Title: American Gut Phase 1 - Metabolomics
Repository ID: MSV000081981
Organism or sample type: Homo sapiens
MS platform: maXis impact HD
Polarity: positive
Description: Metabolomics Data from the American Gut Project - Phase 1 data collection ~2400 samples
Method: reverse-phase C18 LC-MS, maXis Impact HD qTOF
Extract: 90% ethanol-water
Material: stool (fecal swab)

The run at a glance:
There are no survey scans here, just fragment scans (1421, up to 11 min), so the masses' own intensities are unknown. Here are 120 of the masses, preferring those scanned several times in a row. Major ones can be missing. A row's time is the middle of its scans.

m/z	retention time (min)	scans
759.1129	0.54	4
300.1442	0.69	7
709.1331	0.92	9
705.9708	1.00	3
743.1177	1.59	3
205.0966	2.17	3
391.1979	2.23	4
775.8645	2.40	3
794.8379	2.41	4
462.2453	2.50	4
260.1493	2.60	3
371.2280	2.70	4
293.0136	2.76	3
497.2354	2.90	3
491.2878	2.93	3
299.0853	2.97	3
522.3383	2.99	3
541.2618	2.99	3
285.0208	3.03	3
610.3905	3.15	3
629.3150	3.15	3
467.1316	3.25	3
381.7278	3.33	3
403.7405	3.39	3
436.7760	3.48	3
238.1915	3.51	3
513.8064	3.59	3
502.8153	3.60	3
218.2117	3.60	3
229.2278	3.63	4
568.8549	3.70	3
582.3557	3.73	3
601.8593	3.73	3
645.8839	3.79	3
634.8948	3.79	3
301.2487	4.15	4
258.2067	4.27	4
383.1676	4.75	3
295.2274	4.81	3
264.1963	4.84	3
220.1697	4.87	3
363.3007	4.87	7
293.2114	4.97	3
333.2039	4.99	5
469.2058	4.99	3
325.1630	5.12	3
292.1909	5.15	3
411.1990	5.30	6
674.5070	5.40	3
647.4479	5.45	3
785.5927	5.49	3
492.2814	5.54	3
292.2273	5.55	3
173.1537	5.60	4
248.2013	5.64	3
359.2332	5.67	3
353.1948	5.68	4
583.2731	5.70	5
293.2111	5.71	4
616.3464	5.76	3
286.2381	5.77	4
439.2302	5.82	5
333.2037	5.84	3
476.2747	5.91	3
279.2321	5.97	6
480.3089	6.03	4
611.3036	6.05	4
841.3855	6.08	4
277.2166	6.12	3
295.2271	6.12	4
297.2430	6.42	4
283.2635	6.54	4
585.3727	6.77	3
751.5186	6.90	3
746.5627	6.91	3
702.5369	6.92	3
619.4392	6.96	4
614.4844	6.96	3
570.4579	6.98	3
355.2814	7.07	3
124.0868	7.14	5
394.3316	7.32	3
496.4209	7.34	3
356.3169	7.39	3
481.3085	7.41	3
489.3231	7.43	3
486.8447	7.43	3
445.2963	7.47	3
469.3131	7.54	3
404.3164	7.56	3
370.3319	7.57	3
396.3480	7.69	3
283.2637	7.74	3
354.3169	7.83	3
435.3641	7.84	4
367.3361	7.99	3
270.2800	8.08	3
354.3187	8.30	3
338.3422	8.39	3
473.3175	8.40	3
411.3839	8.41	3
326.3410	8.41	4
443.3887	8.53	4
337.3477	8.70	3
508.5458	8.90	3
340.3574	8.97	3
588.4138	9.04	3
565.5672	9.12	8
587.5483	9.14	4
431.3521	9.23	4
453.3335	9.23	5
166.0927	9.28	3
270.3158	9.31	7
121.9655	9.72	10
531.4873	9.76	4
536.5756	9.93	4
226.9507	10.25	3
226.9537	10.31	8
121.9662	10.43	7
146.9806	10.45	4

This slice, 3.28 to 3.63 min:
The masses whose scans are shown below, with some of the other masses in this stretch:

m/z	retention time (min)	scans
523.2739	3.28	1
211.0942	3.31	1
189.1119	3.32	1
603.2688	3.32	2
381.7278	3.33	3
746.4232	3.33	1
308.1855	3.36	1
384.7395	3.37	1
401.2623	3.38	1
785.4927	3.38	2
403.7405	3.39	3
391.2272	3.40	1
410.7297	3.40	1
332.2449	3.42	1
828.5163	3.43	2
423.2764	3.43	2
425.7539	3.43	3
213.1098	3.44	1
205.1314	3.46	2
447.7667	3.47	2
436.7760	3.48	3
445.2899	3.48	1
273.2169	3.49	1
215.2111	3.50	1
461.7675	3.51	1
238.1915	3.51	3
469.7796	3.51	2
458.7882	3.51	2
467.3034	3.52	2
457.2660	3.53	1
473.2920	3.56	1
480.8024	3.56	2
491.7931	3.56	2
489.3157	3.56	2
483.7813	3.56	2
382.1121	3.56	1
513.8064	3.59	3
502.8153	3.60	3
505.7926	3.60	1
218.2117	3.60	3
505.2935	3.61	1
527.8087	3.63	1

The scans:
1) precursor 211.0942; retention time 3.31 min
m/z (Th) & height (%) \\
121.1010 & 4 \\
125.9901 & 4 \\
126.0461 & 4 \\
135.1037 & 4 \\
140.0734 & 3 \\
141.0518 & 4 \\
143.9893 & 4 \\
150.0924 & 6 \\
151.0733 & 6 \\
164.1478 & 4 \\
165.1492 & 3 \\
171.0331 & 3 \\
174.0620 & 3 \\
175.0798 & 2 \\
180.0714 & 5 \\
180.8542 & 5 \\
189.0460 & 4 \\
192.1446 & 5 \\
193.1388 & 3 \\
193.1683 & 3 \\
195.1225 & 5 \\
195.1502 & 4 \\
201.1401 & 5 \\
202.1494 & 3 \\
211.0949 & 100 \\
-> Ion formula C9H16NaO4+; adduct and structure open. Another ion of the same compound would help confirm this.

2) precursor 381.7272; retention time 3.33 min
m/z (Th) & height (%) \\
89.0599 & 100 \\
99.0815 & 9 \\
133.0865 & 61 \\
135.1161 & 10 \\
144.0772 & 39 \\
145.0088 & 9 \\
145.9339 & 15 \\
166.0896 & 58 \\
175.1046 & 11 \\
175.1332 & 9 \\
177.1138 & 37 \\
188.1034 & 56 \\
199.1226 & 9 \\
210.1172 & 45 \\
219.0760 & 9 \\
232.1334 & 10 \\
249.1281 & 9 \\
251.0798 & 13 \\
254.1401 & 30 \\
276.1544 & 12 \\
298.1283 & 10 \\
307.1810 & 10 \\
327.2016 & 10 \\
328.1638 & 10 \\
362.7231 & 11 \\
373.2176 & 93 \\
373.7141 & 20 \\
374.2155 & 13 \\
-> Fragments with one fitting formula: 135.1161 C10H15+, 133.0865 C6H13O3+, 89.0599 C4H9O2+. No confident formula. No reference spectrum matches.

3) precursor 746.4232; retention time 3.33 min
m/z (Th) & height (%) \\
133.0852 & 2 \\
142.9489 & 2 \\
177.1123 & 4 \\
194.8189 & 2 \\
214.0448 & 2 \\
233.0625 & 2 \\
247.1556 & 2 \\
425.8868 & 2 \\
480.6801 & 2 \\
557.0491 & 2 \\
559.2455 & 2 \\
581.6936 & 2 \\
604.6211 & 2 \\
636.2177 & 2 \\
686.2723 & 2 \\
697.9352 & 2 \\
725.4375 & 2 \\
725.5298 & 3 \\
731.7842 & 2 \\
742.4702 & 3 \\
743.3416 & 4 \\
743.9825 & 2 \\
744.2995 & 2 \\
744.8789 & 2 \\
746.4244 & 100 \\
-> Ion formula probably C32H66NaO17+. What was isolated is the M+1 isotope of that ion.

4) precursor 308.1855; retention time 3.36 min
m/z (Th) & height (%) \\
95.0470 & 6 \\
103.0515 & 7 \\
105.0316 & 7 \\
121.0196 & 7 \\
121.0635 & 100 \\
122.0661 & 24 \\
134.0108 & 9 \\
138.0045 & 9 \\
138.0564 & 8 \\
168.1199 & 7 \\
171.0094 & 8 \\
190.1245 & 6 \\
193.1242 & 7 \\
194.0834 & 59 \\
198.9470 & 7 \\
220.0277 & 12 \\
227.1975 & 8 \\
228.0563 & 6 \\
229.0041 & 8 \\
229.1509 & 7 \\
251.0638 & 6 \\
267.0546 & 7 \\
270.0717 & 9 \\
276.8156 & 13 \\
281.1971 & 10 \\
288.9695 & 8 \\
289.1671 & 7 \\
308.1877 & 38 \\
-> Ion formula probably C17H26NO4+. A better scan would help confirm this.

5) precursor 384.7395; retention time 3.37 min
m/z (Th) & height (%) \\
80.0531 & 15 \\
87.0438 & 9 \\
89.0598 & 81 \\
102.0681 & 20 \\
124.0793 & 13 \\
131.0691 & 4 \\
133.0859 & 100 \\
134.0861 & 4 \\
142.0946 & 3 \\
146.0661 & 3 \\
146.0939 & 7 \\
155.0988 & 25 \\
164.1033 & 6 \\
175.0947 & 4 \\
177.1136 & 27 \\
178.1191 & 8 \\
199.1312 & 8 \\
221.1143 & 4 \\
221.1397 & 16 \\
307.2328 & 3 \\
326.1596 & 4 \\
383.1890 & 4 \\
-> Fragments with one fitting formula: 133.0859 C6H13O3+, 89.0598 C4H9O2+, 87.0438 C4H7O2+. No confident formula. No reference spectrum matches.

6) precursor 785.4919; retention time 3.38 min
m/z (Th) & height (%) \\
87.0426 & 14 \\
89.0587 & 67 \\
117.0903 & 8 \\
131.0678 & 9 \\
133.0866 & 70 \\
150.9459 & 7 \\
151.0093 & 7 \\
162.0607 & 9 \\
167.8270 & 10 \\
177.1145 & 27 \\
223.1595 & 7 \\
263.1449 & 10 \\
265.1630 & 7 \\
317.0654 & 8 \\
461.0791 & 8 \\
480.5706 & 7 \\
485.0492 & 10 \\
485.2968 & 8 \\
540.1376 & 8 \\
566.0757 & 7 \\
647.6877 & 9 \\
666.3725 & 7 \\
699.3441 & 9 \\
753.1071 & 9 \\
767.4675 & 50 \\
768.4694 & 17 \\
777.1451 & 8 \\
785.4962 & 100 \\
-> Ion formula probably C34H74NO18+. What was isolated is the M+1 isotope of that ion.

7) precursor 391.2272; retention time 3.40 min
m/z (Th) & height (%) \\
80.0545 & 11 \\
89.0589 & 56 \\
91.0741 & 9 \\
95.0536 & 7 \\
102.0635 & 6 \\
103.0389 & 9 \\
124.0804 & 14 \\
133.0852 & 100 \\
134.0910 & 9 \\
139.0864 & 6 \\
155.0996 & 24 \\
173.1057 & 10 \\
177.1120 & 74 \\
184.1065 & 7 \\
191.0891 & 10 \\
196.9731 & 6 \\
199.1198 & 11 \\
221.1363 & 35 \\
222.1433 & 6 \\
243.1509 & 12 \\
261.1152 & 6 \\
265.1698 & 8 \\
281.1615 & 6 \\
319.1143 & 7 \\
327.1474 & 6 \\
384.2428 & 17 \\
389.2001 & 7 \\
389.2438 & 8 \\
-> Likely magnesium adduct ion: MgC14H36N2O7Na+.

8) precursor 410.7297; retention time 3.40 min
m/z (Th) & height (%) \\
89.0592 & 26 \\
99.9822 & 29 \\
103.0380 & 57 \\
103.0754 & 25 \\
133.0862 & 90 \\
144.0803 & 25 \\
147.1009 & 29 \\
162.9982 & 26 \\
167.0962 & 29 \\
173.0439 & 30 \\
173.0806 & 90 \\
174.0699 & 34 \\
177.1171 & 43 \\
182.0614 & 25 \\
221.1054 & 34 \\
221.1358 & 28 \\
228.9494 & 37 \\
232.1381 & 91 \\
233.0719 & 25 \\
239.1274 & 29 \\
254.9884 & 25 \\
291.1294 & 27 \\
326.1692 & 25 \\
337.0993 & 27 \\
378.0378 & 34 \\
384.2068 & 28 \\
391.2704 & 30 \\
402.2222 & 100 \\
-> Fragments with one fitting formula: 144.0803 C10H10N+, 133.0862 C6H13O3+, 103.0754 C5H11O2+, 89.0592 C4H9O2+. No confident formula. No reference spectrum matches.

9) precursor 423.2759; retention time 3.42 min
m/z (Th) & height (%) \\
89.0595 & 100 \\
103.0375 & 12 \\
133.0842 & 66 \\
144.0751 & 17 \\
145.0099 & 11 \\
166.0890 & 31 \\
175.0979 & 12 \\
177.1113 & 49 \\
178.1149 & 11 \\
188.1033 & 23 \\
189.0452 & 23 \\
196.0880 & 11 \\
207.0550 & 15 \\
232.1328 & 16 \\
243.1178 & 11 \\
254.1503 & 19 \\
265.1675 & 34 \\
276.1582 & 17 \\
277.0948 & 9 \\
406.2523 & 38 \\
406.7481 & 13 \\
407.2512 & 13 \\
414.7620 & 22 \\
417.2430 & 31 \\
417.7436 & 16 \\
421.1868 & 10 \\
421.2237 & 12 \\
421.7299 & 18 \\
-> Ion formula probably C24H39O6+. A better scan would help confirm this. Some main peaks are unassigned, so the spectrum may be mixed.

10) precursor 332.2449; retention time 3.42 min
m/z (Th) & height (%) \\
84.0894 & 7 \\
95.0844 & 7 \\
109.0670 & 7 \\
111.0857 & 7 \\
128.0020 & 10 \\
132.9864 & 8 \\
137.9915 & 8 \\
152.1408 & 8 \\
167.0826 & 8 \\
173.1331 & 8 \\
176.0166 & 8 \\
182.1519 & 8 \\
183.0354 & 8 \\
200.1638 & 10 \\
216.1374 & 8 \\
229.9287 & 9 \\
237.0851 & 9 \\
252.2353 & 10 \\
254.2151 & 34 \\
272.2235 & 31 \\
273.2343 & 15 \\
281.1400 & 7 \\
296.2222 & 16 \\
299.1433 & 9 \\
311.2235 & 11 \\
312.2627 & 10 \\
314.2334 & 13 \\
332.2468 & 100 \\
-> Mass differences fit H2O to 314.2334, 2 H2O to 296.2222, C2H4O2 to 272.2235. No confident formula. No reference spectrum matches.

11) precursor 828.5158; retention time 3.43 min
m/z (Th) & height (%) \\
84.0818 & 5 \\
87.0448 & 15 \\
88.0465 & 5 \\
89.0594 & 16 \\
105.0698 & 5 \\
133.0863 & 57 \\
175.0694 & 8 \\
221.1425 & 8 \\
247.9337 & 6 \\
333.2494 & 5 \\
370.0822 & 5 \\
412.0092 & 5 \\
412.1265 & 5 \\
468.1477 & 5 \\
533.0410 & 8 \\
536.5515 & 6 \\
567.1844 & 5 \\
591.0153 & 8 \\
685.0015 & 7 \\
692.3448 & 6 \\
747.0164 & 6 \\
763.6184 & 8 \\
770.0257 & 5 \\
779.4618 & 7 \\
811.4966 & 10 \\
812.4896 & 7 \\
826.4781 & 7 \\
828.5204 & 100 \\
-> [M+NH4]+ of C36H74O19, probably OCCOCCOCCOCCOCCOCCOCCOCCOCCOCCOCCOCCOCCOCCOCCOCCOCCOCCO.
Peak assignments: m/z 87.0448 C4H7O2+ | m/z 89.0594 C4H9O2+ from *CCOCCO | m/z 105.0698 C8H9+ | m/z 133.0863 C6H13O3+ from *CCOCCOCCO | m/z 370.0822 C8H20NO15+ | m/z 779.4618 C35H71O18+ | m/z 828.5204 C36H78NO19+ precursor
Structure candidates for C36H74O19 [M+NH4]+, most likely first: 0.73 OCCOCCOCCOCCOCCOCCOCCOCCOCCOCCOCCOCCOCCOCCOCCOCCOCCOCCO | 0.27 none of these

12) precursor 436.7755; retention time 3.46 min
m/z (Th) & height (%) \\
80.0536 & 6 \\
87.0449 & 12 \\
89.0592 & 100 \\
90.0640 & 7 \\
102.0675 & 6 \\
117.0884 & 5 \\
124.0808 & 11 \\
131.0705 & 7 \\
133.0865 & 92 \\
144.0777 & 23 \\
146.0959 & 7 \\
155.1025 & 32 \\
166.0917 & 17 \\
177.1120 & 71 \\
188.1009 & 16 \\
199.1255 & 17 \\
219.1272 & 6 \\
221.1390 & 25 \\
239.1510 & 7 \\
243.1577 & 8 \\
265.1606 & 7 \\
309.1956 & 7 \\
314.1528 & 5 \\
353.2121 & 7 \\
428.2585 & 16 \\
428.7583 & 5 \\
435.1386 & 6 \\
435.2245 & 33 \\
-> Fragments with one fitting formula: 146.0959 C10H12N+, 131.0705 C6H11O3+, 89.0592 C4H9O2+. No confident formula. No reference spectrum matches.

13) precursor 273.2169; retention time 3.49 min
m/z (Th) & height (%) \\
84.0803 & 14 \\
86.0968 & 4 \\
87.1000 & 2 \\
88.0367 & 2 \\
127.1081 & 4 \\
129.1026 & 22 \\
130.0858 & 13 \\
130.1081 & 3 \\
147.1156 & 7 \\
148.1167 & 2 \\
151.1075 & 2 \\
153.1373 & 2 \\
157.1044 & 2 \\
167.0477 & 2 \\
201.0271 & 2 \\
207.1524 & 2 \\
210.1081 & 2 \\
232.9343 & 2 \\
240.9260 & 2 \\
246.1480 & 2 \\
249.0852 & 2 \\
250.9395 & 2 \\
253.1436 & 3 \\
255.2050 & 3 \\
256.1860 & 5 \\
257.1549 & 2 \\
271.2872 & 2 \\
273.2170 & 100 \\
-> Ion C14H29N2O3+, likely [M+H]+ of C14H28N2O3; structure open. Class: Carboxylic acids and derivatives.
Peak assignments: m/z 84.0803 C5H10N+ | m/z 86.0968 C5H12N+ | m/z 129.1026 C6H13N2O+ | m/z 130.0858 C6H12NO2+ | m/z 151.1075 C5H15N2O3+ | m/z 273.2170 C14H29N2O3+ precursor
Structure candidates for C14H28N2O3 [M+H]+, most likely first: 0.20 N(6)-(Octanoyl)lysine, CCCCCCCC(=O)NCCCCC(N)C(=O)O | 0.09 Lys-C8:0, CCCCCCCC(=O)NC(CCCCN)C(=O)O | 0.71 none of these

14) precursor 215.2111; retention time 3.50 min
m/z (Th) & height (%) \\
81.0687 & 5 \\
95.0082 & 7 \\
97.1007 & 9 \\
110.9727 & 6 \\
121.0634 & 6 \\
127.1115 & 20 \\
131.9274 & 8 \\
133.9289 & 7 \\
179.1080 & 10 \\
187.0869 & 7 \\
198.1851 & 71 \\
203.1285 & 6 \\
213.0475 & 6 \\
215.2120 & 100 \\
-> Mass differences fit NH3 to 198.1851. Ranked ion formulas (unconfirmed): C12H27N2O+, score 0.55. The first would be C12H26N2O as [M+H]+. If C12H27N2O+: assigned product ions: 198.1851 C12H24NO+, 127.1115 C8H15O+, 97.1007 C7H13+. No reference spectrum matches.

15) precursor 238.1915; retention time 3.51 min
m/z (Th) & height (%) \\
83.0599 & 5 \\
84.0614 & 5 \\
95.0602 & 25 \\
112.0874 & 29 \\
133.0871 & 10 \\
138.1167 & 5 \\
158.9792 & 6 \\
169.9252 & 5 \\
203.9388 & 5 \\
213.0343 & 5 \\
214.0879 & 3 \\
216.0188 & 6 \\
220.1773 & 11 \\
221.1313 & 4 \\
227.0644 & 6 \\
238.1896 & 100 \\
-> Fragments with one fitting formula: 95.0602 C5H7N2+, 83.0599 C4H7N2+. No confident formula. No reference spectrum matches.

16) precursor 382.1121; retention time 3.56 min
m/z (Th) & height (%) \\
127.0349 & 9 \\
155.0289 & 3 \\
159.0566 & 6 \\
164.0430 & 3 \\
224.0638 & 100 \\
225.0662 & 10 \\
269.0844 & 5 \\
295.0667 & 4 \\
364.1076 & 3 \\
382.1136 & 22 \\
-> Ion C16H15F3N5O3+, likely [M+H]+ of C16H14F3N5O3; structure open. Class: Benzene and substituted derivatives.
Peak assignments: m/z 127.0349 C7H5F2+ | m/z 382.1136 C16H15F3N5O3+ precursor

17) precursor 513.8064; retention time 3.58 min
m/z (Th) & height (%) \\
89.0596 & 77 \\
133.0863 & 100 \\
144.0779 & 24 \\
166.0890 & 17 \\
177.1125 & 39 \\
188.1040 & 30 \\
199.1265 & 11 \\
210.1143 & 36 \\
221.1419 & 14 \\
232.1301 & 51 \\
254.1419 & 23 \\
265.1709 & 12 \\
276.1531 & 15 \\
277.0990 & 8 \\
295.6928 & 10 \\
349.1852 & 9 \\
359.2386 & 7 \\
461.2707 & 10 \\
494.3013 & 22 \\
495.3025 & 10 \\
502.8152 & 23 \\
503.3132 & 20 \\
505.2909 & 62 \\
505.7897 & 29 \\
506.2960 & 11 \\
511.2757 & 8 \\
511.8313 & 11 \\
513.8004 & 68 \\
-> Fragments with one fitting formula: 133.0863 C6H13O3+, 89.0596 C4H9O2+. No confident formula. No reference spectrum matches.

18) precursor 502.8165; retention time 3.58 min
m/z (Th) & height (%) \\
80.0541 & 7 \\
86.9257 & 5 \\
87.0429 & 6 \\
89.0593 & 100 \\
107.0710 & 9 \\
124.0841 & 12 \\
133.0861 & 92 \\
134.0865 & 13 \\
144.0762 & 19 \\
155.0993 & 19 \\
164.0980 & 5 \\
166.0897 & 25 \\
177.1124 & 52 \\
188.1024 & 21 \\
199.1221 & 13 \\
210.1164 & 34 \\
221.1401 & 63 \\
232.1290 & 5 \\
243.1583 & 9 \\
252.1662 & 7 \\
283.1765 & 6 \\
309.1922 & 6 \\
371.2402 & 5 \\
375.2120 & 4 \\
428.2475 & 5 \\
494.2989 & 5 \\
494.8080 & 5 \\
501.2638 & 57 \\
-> Fragments with one fitting formula: 144.0762 C5H10N3O2+, 133.0861 C6H13O3+, 89.0593 C4H9O2+. No confident formula. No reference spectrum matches.

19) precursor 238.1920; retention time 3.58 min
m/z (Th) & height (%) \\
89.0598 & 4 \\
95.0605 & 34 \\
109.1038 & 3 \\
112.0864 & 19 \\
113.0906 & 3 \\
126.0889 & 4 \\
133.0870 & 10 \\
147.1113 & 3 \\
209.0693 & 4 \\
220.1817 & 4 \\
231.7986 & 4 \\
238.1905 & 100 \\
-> Ion C13H24N3O+, likely [M+H]+ of C13H23N3O; structure open. A better scan would help confirm this.
Peak assignments: m/z 95.0605 C5H7N2+ | m/z 112.0864 C5H10N3+ | m/z 238.1905 C13H24N3O+ precursor

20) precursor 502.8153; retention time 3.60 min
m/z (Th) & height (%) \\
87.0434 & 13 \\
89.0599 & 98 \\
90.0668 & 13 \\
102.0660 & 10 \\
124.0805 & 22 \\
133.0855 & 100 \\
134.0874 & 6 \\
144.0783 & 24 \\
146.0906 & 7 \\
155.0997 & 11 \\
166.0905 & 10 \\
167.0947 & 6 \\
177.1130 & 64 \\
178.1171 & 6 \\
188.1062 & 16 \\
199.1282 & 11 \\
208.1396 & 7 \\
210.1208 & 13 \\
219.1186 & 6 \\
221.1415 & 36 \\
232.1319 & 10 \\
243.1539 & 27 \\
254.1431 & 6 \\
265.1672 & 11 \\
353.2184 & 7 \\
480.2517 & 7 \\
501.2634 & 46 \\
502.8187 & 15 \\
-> Fragments with one fitting formula: 133.0855 C6H13O3+, 102.0660 C3H8N3O+, 89.0599 C4H9O2+, 87.0434 C4H7O2+. No confident formula. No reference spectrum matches.

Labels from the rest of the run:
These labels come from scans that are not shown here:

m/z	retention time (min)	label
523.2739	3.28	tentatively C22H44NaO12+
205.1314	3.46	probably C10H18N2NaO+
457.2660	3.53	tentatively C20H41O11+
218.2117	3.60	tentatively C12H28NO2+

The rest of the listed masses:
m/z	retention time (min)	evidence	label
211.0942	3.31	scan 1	probably C9H16NaO4+
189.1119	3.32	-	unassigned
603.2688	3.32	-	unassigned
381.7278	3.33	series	probably an ethoxylated polymer, in a series 44.026 Da apart in neutral mass
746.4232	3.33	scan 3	perhaps an isotope peak of C32H66NaO17+
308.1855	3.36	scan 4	tentatively C17H26NO4+
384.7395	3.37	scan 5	unassigned
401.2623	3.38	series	probably an ethoxylated polymer, in a series 44.026 Da apart in neutral mass
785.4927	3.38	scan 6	perhaps an isotope peak of C34H74NO18+
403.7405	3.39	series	probably an ethoxylated polymer, in a series 44.026 Da apart in neutral mass
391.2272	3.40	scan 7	probably a magnesium adduct ion
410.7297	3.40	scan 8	unassigned
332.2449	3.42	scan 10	unassigned
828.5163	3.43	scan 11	likely OCCOCCOCCOCCOCCOCCOCCOCCOCCOCCOCCOCCOCCOCCOCCOCCOCCOCCO, C36H74O19 [M+NH4]+, usually a lab contaminant
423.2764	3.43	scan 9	tentatively C24H39O6+ (the spectrum may be mixed), in a PEG-type series, so probably a contaminant
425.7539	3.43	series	probably an ethoxylated polymer, in a series 44.026 Da apart in neutral mass
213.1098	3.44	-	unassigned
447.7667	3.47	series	probably an ethoxylated polymer, in a series 44.026 Da apart in neutral mass
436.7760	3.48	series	probably an ethoxylated polymer, in a series 44.026 Da apart in neutral mass
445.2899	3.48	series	probably an ethoxylated polymer, in a series 44.026 Da apart in neutral mass
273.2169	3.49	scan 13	probably C14H28N2O3 [M+H]+
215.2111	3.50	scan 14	unassigned
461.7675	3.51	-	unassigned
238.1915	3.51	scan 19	probably C13H23N3O [M+H]+
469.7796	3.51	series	probably an ethoxylated polymer, in a series 44.026 Da apart in neutral mass
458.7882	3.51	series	probably an ethoxylated polymer, in a series 44.026 Da apart in neutral mass
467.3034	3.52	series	probably an ethoxylated polymer, in a series 44.026 Da apart in neutral mass
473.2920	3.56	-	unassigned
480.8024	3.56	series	probably an ethoxylated polymer, in a series 44.026 Da apart in neutral mass
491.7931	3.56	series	probably an ethoxylated polymer, in a series 44.026 Da apart in neutral mass
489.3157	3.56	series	probably an ethoxylated polymer, in a series 44.026 Da apart in neutral mass
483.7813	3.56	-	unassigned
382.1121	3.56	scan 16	probably C16H14F3N5O3 [M+H]+
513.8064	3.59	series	probably an ethoxylated polymer, in a series 44.026 Da apart in neutral mass
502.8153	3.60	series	probably an ethoxylated polymer, in a series 44.026 Da apart in neutral mass
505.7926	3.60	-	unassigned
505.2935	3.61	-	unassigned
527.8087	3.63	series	probably an ethoxylated polymer, in a series 44.026 Da apart in neutral mass